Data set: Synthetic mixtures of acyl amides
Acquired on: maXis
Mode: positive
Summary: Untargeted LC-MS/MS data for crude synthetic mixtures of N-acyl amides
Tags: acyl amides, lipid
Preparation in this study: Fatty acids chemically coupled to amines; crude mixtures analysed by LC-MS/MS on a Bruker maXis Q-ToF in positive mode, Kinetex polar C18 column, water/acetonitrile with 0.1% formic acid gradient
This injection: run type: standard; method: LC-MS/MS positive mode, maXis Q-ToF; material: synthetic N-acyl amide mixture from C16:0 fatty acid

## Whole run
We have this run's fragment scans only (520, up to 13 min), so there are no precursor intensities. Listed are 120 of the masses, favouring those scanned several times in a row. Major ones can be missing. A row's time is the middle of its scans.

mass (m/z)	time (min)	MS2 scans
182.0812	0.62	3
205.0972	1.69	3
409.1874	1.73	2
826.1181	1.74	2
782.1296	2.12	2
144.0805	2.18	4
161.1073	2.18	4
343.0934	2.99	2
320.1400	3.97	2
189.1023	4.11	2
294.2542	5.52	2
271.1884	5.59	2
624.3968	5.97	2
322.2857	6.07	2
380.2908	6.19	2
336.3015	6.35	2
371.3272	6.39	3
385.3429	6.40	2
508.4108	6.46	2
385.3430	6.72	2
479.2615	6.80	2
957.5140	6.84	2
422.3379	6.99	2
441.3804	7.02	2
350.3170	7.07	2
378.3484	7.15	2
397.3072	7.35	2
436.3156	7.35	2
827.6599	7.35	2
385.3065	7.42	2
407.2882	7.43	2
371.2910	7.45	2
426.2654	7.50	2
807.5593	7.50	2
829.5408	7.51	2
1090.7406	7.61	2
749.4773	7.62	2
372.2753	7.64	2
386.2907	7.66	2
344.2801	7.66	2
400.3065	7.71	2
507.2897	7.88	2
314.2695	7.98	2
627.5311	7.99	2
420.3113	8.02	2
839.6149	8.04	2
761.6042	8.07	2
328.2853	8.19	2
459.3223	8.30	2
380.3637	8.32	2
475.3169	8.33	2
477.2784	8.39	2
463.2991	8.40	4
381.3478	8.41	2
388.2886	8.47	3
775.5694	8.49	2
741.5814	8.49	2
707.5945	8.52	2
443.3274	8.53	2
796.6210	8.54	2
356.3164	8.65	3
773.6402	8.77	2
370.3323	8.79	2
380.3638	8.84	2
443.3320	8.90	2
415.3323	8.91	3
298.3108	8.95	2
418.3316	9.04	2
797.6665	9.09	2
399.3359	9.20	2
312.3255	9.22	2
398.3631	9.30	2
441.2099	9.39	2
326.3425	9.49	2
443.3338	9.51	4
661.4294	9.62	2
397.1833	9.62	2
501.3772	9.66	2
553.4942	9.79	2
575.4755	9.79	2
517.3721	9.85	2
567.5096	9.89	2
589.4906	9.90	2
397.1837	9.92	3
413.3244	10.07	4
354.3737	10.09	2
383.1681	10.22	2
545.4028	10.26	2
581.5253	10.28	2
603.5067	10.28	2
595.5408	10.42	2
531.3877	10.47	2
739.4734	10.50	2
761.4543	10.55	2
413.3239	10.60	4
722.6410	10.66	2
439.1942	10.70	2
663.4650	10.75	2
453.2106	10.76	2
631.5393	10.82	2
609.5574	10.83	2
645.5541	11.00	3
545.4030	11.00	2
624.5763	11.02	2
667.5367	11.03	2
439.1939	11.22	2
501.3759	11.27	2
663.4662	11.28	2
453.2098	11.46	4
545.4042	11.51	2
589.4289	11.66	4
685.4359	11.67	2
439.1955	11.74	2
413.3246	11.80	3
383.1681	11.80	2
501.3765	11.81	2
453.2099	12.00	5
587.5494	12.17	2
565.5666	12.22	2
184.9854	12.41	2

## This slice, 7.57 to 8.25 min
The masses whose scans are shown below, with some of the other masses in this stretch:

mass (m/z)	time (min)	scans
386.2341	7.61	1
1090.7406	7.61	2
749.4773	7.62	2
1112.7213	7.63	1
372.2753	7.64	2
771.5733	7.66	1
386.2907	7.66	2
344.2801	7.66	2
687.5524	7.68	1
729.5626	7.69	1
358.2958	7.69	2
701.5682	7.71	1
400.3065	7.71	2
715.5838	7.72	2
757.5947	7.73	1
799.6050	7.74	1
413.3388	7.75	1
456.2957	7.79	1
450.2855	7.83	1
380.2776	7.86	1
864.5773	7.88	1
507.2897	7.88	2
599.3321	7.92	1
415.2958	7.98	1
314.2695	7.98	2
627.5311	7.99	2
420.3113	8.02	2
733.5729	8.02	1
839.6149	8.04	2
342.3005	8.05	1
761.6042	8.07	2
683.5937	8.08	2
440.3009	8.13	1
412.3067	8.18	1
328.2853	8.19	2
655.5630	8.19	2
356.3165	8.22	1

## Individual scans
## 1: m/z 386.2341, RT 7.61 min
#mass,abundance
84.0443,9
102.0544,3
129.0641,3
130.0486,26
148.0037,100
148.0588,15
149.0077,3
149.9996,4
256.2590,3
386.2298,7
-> Assigned product ions: 148.0037 C2H7NNaO3S+, 130.0486 C5H8NO3+. Tentatively Tau-C16:0, CCCCCCCCCCCCCCCC(=O)NCCS(=O)(=O)O or a related isomer (C18H37NO4S, [M+Na]+). Confidence 0.67.
Candidates for C18H37NO4S [M+Na]+, with the chance of each:
- Tau-C16:0, CCCCCCCCCCCCCCCC(=O)NCCS(=O)(=O)O, p=15%
- not listed, p=85%

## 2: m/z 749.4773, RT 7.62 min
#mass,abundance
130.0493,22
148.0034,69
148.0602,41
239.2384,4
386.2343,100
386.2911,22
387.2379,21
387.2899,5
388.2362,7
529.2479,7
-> Appears at about the same time as scan 1, and the two masses fit one molecule, C18H37NO4S, as [M+Na]+ there and [2M+Na]+ here. Tentatively Tau-C16:0, CCCCCCCCCCCCCCCC(=O)NCCS(=O)(=O)O or a related isomer (C18H37NO4S, [2M+Na]+). This ion alone may not settle the call. Confidence 0.56.

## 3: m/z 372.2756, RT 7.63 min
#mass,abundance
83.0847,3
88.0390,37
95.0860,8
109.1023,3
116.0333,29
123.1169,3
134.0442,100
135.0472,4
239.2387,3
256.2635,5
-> Assigned product ions: 134.0442 C4H8NO4+, 88.0390 C3H6NO2+. C20H37NO5, [M+H]+, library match (level 2). SMILES CCCCCCCCCCCCCCCC(=O)NC(CC(=O)O)C(=O)O Chain, branch and double-bond positions are not determined.

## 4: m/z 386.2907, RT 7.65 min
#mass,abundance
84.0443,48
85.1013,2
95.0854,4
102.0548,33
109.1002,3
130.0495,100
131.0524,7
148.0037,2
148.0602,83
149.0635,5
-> Fragment formulas: 148.0602 C5H10NO4+, 130.0495 C5H8NO3+. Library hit: CCCCCCCCCCCCCCCC(=O)NC(CCC(=O)O)C(=O)O; C21H39NO5; [M+H]+. Chain isomers are possible.

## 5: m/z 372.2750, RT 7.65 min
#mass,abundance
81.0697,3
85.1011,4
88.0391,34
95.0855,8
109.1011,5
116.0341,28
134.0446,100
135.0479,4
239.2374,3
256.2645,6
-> Fragments: 134.0446 C4H8NO4+, 116.0341 C4H6NO3+, 88.0391 C3H6NO2+. [M+H]+ of C20H37NO5; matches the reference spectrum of CCCCCCCCCCCCCCCC(=O)NC(CC(=O)O)C(=O)O. Chain isomers are possible.

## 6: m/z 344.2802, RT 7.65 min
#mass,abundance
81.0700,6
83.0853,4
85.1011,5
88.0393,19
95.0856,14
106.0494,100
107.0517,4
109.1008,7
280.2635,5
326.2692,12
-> Fragment formulas: 326.2692 C19H36NO3+, 109.1008 C8H13+, 106.0494 C3H8NO3+, 95.0856 C7H11+, 88.0393 C3H6NO2+, 81.0700 C6H9+. C19H37NO4, seen as [M+H]+. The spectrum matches Ser-C16:0, CCCCCCCCCCCCCCCC(=O)NC(CO)C(=O)O (MSI level 2). Chain, branch and double-bond positions are not determined.

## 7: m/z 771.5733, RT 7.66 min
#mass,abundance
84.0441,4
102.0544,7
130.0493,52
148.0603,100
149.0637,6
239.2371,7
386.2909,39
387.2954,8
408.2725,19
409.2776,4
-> Elutes with scan 4, and together they fit one molecule, C21H39NO5, as [M+H]+ there and [2M+H]+ here. Without that clue: Likely N-Palmitoyl glutamic acid, CCCCCCCCCCCCCCCC(=O)NC(CCC(=O)O)C(=O)O or a close isomer (C21H39NO5, [2M+H]+). This ion alone may not settle the call. Confidence 0.72.

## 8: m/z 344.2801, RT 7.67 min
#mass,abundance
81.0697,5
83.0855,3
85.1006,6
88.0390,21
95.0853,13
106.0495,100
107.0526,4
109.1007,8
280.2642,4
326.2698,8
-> Assigned product ions: 109.1007 C8H13+, 106.0495 C3H8NO3+, 95.0853 C7H11+, 88.0390 C3H6NO2+, 85.1006 C6H13+, 81.0697 C6H9+. [M+H]+, C19H37NO4, C(CCCCCCCCCCCC)CCC(=O)NC(CO)C(=O)O, Ser-C16:0 [level 2] Branching and double-bond position are not determined by this spectrum.

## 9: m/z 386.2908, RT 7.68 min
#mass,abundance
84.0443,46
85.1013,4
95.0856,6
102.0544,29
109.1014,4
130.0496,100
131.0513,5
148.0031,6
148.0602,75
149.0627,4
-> Peaks explained: 148.0602 C5H10NO4+, 130.0496 C5H8NO3+, 84.0443 C4H6NO+. Level 2: C21H39NO5 | [M+H]+ | CCCCCCCCCCCCCCCC(=O)NC(CCC(=O)O)C(=O)O Branching and double-bond position are not determined by this spectrum.

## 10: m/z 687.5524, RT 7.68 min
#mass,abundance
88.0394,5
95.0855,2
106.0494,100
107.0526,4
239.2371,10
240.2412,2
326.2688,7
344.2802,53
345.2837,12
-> Appears at about the same time as scan 6, and together they fit one molecule, C19H37NO4, as [M+H]+ there and [2M+H]+ here. Tentatively Ser-C16:0, CCCCCCCCCCCCCCCC(=O)NC(CO)C(=O)O or a related isomer (C19H37NO4, [2M+H]+). Confidence 0.67. Class: Carboxylic acids and derivatives. This ion alone may not settle the call.

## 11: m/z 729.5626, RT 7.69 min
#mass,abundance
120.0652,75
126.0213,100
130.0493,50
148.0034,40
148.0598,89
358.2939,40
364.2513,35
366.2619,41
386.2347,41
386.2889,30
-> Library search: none. No formula scored well. Small ions: 130.0493 C5H8NO3+, 120.0652 C4H10NO3+.

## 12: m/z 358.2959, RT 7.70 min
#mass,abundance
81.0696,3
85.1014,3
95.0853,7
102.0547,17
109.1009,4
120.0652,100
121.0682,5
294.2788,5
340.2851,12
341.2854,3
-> Neutral losses: H2O (water) to 340.2851. Putatively Thr-C16:0 (C20H39NO4, [M+H]+): CCCCCCCCCCCCCCCC(=O)NC(C(=O)O)C(C)O Branching and double-bond position are not determined by this spectrum.

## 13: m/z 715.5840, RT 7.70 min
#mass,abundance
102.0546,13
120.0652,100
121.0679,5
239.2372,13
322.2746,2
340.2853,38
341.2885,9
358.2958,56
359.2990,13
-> Appears at about the same time as scan 12, and together they fit one molecule, C20H39NO4, as [M+H]+ there and [2M+H]+ here. That would make the ion C40H79N2O8+.

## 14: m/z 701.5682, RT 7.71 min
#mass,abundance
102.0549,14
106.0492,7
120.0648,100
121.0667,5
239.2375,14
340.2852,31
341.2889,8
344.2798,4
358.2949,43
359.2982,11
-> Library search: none. No formula scored well. Small ions: 120.0648 C4H10NO3+, 106.0492 C3H8NO3+, 102.0549 C4H8NO2+.

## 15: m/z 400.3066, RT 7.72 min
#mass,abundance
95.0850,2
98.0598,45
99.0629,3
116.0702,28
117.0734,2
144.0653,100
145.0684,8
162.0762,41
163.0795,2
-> Fragment formulas: 162.0762 C6H12NO4+, 144.0653 C6H10NO3+, 98.0598 C5H8NO+. Neutral formula C22H41NO5 ([M+H]+); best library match aminoadipic acid-C16:0, SMILES CCCCCCCCCCCCCCCC(=O)NC(CCCC(=O)O)C(=O)O. Chain isomers are possible.

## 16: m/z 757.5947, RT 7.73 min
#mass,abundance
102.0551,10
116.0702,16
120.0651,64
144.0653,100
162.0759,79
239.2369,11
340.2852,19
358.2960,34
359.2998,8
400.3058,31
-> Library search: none. No formula scored well. Small ions: 162.0759 C6H12NO4+, 144.0653 C6H10NO3+, 120.0651 C4H10NO3+, 116.0702 C5H10NO2+, 102.0551 C4H8NO2+.

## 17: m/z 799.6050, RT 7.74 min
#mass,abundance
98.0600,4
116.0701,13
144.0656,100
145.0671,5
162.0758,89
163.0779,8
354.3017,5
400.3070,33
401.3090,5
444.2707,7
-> Elutes with scan 15, and together they fit one molecule, C22H41NO5, as [M+H]+ there and [2M+H]+ here. That would make the ion C44H83N2O10+.

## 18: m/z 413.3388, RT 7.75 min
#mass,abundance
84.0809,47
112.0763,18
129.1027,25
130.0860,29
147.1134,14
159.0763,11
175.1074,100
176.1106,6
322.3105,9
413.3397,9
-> Fragments: 175.1074 C7H15N2O3+, 130.0860 C6H12NO2+, 84.0809 C5H10N+. Likely formula C23H44N2O4 ([M+H]+, ion C23H45N2O4+). Confidence 0.77.
Candidates for C23H44N2O4 [M+H]+, with the chance of each:
- 5-(ethylamino)-2-(hexadecanoylamino)-5-oxopentanoic acid, CCCCCCCCCCCCCCCC(=O)NC(CCC(=O)NCC)C(=O)O, p=10%
- not listed, p=90%

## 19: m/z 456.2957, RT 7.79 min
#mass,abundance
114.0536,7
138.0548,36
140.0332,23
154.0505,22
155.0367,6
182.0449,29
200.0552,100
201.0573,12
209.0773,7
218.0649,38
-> Assigned ions: 218.0649 C8H12NO6+, 200.0552 C8H10NO5+, 138.0548 C7H8NO2+. Ion formula probably C24H42NO7+. Confidence 0.83.

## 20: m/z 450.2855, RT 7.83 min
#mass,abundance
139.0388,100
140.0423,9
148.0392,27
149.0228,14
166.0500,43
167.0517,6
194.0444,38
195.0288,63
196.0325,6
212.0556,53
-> Peaks explained: 212.0556 C9H10NO5+, 195.0288 C9H7O5+, 194.0444 C9H8NO4+, 166.0500 C8H8NO3+, 148.0392 C8H6NO2+, 139.0388 C7H7O3+. Ion formula probably C25H40NO6+. Confidence 0.87.

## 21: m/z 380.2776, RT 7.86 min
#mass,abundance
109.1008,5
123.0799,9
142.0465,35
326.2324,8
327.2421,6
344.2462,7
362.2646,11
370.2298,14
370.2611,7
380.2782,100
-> Fragment formulas: 362.2646 C20H37NNaO3+, 142.0465 C4H9NNaO3+, 123.0799 C8H11O+. Ion formula probably C20H39NNaO4+. Confidence 0.60.
Candidates for C20H39NO4 [M+Na]+, with the chance of each:
- Thr-C16:0, CCCCCCCCCCCCCCCC(=O)NC(C(=O)O)C(C)O, p=13%
- not listed, p=87%

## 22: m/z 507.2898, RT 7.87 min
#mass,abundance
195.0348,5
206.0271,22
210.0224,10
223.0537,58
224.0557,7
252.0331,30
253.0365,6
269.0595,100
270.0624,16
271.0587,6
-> Assigned product ions: 271.0587 C15H11O5+, 210.0224 C9H8NO3S+, 206.0271 C10H8NO2S+. Ion formula probably C27H43N2O5S+.

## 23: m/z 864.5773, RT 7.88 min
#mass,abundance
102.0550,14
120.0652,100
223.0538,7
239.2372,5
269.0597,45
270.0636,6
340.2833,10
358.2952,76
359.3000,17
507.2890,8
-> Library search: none. No formula scored well. Small ions: 120.0652 C4H10NO3+, 102.0550 C4H8NO2+.

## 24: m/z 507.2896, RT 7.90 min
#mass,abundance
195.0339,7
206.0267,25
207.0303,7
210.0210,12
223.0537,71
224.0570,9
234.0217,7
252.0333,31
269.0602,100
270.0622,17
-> Assigned product ions: 234.0217 C11H8NO3S+, 210.0210 C9H8NO3S+, 206.0267 C10H8NO2S+. Ion formula probably C27H43N2O5S+.

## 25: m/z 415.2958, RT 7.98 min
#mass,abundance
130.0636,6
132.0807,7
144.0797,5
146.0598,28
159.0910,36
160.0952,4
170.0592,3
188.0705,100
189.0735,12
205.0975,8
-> Diagnostic: 159.0910 tryptophan immonium. Level 2: Trp-C14:0 | C25H38N2O3 | [M+H]+ | c1ccc2[nH]cc(CC(NC(=O)CCCCCCCCCCCCC)C(=O)O)c2c1 Chain, branch and double-bond positions are not determined.

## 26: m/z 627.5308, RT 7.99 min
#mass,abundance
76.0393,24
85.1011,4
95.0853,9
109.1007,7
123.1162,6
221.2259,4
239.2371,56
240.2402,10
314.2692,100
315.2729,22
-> Fragment formulas: 314.2692 C18H36NO3+, 239.2371 C16H31O+, 123.1162 C9H15+, 109.1007 C8H13+, 95.0853 C7H11+, 76.0393 C2H6NO2+. The ion is C36H71N2O6+. Confidence 1.00.

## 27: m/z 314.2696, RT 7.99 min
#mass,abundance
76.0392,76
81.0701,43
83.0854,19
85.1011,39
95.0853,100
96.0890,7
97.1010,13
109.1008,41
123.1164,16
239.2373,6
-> Peaks explained: 95.0853 C7H11+, 76.0392 C2H6NO2+. Putatively N-palmitoylglycine (C18H35NO3, [M+H]+): CCCCCCCCCCCCCCCC(=O)NCC(=O)O Chain isomers are possible.

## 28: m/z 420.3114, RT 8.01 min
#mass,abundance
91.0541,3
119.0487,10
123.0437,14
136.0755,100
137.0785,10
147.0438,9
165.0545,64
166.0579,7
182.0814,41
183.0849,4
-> [M+H]+ of Tyr-C16:0 (C25H41NO4); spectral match. C(CC)CCCCCCCCCCCCC(=O)NC(Cc1ccc(O)cc1)C(=O)O Branching and double-bond position are not determined by this spectrum.

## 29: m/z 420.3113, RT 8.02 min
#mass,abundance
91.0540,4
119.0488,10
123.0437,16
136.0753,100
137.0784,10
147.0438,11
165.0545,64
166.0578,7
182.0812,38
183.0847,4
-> Assigned product ions: 182.0812 C9H12NO3+, 165.0545 C9H9O3+, 136.0753 C8H10NO+. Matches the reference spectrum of Tyr-C16:0. Formula C25H41NO4, ion [M+H]+, structure C(=O)(O)C(Cc1ccc(O)cc1)NC(=O)CCCCCCCCCCCCCCC. Chain, branch and double-bond positions are not determined.

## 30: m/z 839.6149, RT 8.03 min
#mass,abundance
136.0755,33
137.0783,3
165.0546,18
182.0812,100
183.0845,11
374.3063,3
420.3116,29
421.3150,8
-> Comes out with scan 28, and together they fit one molecule, C25H41NO4, as [M+H]+ there and [2M+H]+ here. So this ion is probably C50H83N2O8+.

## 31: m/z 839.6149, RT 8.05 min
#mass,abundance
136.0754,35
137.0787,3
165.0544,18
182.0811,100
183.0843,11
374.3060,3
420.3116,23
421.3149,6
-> Comes out with scan 28, and the two masses fit one molecule, C25H41NO4, as [M+H]+ there and [2M+H]+ here. That would make the ion C50H83N2O8+.

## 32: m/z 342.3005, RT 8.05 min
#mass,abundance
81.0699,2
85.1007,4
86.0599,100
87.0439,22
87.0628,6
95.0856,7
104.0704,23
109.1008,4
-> Peaks explained: 109.1008 C8H13+, 104.0704 C4H10NO2+, 95.0856 C7H11+, 87.0439 C4H7O2+, 86.0599 C4H8NO+, 85.1007 C6H13+. Putatively GABA-C16:0 (C20H39NO3, [M+H]+): CCCCCCCCCCCCCCCC(=O)NCCCC(=O)O Chain isomers are possible.

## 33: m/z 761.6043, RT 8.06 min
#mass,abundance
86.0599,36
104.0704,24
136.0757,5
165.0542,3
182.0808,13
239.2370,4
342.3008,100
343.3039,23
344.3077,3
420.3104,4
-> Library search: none. No formula scored well. Small ions: 136.0757 C8H10NO+, 104.0704 C4H10NO2+, 86.0599 C4H8NO+.

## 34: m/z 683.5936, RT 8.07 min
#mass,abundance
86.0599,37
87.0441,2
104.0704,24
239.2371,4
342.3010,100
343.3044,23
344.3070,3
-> Appears at about the same time as scan 32, and together they fit one molecule, C20H39NO3, as [M+H]+ there and [2M+H]+ here. The ion is then C40H79N2O6+.

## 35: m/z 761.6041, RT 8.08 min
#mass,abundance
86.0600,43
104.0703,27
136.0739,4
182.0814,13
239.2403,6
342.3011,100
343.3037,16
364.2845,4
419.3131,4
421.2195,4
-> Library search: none. No formula scored well. Small ions: 104.0703 C4H10NO2+, 86.0600 C4H8NO+.

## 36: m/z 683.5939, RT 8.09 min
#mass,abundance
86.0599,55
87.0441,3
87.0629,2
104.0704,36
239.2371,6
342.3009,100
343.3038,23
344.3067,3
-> Appears at about the same time as scan 32, and the two masses fit one molecule, C20H39NO3, as [M+H]+ there and [2M+H]+ here. So this ion is probably C40H79N2O6+.

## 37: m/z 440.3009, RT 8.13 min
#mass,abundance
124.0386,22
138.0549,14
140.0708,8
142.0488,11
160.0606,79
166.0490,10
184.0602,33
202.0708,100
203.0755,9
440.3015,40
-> Peaks explained: 202.0708 C8H12NO5+, 184.0602 C8H10NO4+, 160.0606 C6H10NO4+. Ion formula probably C24H42NO6+. Confidence 0.84.

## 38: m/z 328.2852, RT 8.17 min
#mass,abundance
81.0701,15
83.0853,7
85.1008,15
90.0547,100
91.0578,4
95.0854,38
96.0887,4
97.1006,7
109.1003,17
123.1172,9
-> Assigned ions: 109.1003 C8H13+, 95.0854 C7H11+, 90.0547 C3H8NO2+, 81.0701 C6H9+. The ion is C19H38NO3+. Confidence 1.00. Class: Carboxylic acids and derivatives.

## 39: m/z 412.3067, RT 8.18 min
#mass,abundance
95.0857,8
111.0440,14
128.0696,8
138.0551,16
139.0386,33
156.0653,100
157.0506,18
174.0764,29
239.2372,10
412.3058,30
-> Likely formula C23H41NO5 ([M+H]+, ion C23H42NO5+). This scan alone may not settle the call. Confidence 0.85.

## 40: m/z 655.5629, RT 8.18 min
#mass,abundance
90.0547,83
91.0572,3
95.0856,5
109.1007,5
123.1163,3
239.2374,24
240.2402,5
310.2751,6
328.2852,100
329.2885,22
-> Fragment formulas: 328.2852 C19H38NO3+, 109.1007 C8H13+, 95.0856 C7H11+, 90.0547 C3H8NO2+. The ion is C38H75N2O6+. Confidence 0.99.

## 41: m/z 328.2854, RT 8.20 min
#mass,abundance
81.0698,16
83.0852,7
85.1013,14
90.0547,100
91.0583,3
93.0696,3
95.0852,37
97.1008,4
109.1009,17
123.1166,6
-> Assigned ions: 109.1009 C8H13+, 95.0852 C7H11+, 90.0547 C3H8NO2+, 81.0698 C6H9+. The ion is C19H38NO3+. Confidence 1.00. Class: Carboxylic acids and derivatives.

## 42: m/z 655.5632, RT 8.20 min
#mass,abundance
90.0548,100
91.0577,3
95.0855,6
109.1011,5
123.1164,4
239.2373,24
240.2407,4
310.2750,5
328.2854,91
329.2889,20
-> Fragments: 239.2373 C16H31O+, 109.1011 C8H13+, 95.0855 C7H11+, 90.0548 C3H8NO2+. The ion is C38H75N2O6+. Confidence 0.99.

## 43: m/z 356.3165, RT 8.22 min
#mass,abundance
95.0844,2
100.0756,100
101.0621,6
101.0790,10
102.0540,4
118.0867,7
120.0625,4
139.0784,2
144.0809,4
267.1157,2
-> Fragment formulas: 118.0867 C5H12NO2+, 100.0756 C5H10NO+. Likely formula C21H41NO3 ([M+H]+, ion C21H42NO3+). Confidence 0.98.

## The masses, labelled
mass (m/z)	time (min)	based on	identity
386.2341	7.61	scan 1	tentatively Tau-C16:0 or an isomer, C18H37NO4S [M+Na]+
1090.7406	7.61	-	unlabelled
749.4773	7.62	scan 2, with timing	probably [2M+Na]+ of the molecule that gives 386.2341 (tentatively Tau-C16:0 or an isomer)
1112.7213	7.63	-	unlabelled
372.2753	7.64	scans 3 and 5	putatively CCCCCCCCCCCCCCCC(=O)NC(CC(=O)O)C(=O)O or an isomer, C20H37NO5 [M+H]+
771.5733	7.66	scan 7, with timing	likely N-Palmitoyl glutamic acid or an isomer, C21H39NO5 [2M+H]+, though it may just be [2M+H]+ of the molecule that gives 386.2907 (putatively CCCCCCCCCCCCCCCC(=O)NC(CCC(=O)O)C(=O)O or an isomer)
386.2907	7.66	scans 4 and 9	putatively CCCCCCCCCCCCCCCC(=O)NC(CCC(=O)O)C(=O)O or an isomer, C21H39NO5 [M+H]+
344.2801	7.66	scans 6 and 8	putatively Ser-C16:0 or an isomer, C19H37NO4 [M+H]+
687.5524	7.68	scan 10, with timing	probably [2M+H]+ of the molecule that gives 344.2801 (putatively Ser-C16:0 or an isomer)
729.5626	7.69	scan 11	unlabelled
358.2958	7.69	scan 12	putatively Thr-C16:0 or an isomer, C20H39NO4 [M+H]+
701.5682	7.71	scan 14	unlabelled
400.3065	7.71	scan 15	putatively aminoadipic acid-C16:0 or an isomer, C22H41NO5 [M+H]+
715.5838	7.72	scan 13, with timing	probably [2M+H]+ of the molecule that gives 358.2958 (putatively Thr-C16:0 or an isomer)
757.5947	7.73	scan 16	unlabelled
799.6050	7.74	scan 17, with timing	probably [2M+H]+ of the molecule that gives 400.3065 (putatively aminoadipic acid-C16:0 or an isomer)
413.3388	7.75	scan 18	probably C23H44N2O4 [M+H]+
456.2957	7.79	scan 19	tentatively C24H42NO7+
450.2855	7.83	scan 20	tentatively C25H40NO6+
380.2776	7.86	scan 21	tentatively C20H39NNaO4+
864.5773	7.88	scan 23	unlabelled
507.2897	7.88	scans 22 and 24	tentatively C27H43N2O5S+
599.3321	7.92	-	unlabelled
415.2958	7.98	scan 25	putatively Trp-C14:0 or an isomer, C25H38N2O3 [M+H]+
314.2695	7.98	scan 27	putatively N-palmitoylglycine or an isomer, C18H35NO3 [M+H]+
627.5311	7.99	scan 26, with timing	probably [2M+H]+ of the molecule that gives 314.2695 (putatively N-palmitoylglycine or an isomer)
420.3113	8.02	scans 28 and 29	putatively Tyr-C16:0 or an isomer, C25H41NO4 [M+H]+
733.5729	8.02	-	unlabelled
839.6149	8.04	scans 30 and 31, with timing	probably [2M+H]+ of the molecule that gives 420.3113 (putatively Tyr-C16:0 or an isomer)
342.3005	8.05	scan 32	putatively GABA-C16:0 or an isomer, C20H39NO3 [M+H]+
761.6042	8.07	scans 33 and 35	unlabelled
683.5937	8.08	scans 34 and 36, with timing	probably [2M+H]+ of the molecule that gives 342.3005 (putatively GABA-C16:0 or an isomer)
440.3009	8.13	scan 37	tentatively C24H42NO6+
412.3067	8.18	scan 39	probably C23H41NO5 [M+H]+
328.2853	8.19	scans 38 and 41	C19H38NO3+
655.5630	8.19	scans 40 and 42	C38H75N2O6+
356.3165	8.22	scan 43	probably C21H41NO3 [M+H]+

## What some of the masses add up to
- At 7.61 min, 2 masses probably come from one molecule, tentatively Tau-C16:0 or an isomer (C18H37NO4S): 386.2341 [M+Na]+ and 749.4773 [2M+Na]+.
- At 7.66 min, 2 masses probably come from one molecule, putatively Ser-C16:0 or an isomer (C19H37NO4): 344.2801 [M+H]+ and 687.5524 [2M+H]+.
- At 7.69 min, 2 masses probably come from one molecule, putatively Thr-C16:0 or an isomer (C20H39NO4): 358.2958 [M+H]+ and 715.5838 [2M+H]+.
- At 7.71 min, 2 masses probably come from one molecule, putatively aminoadipic acid-C16:0 or an isomer (C22H41NO5): 400.3065 [M+H]+ and 799.6050 [2M+H]+.
- At 7.98 min, 2 masses probably come from one molecule, putatively N-palmitoylglycine or an isomer (C18H35NO3): 314.2695 [M+H]+ and 627.5311 [2M+H]+.
- At 8.02 min, 2 masses probably come from one molecule, putatively Tyr-C16:0 or an isomer (C25H41NO4): 420.3113 [M+H]+ and 839.6149 [2M+H]+.
- At 8.05 min, 2 masses probably come from one molecule, putatively GABA-C16:0 or an isomer (C20H39NO3): 342.3005 [M+H]+ and 683.5937 [2M+H]+.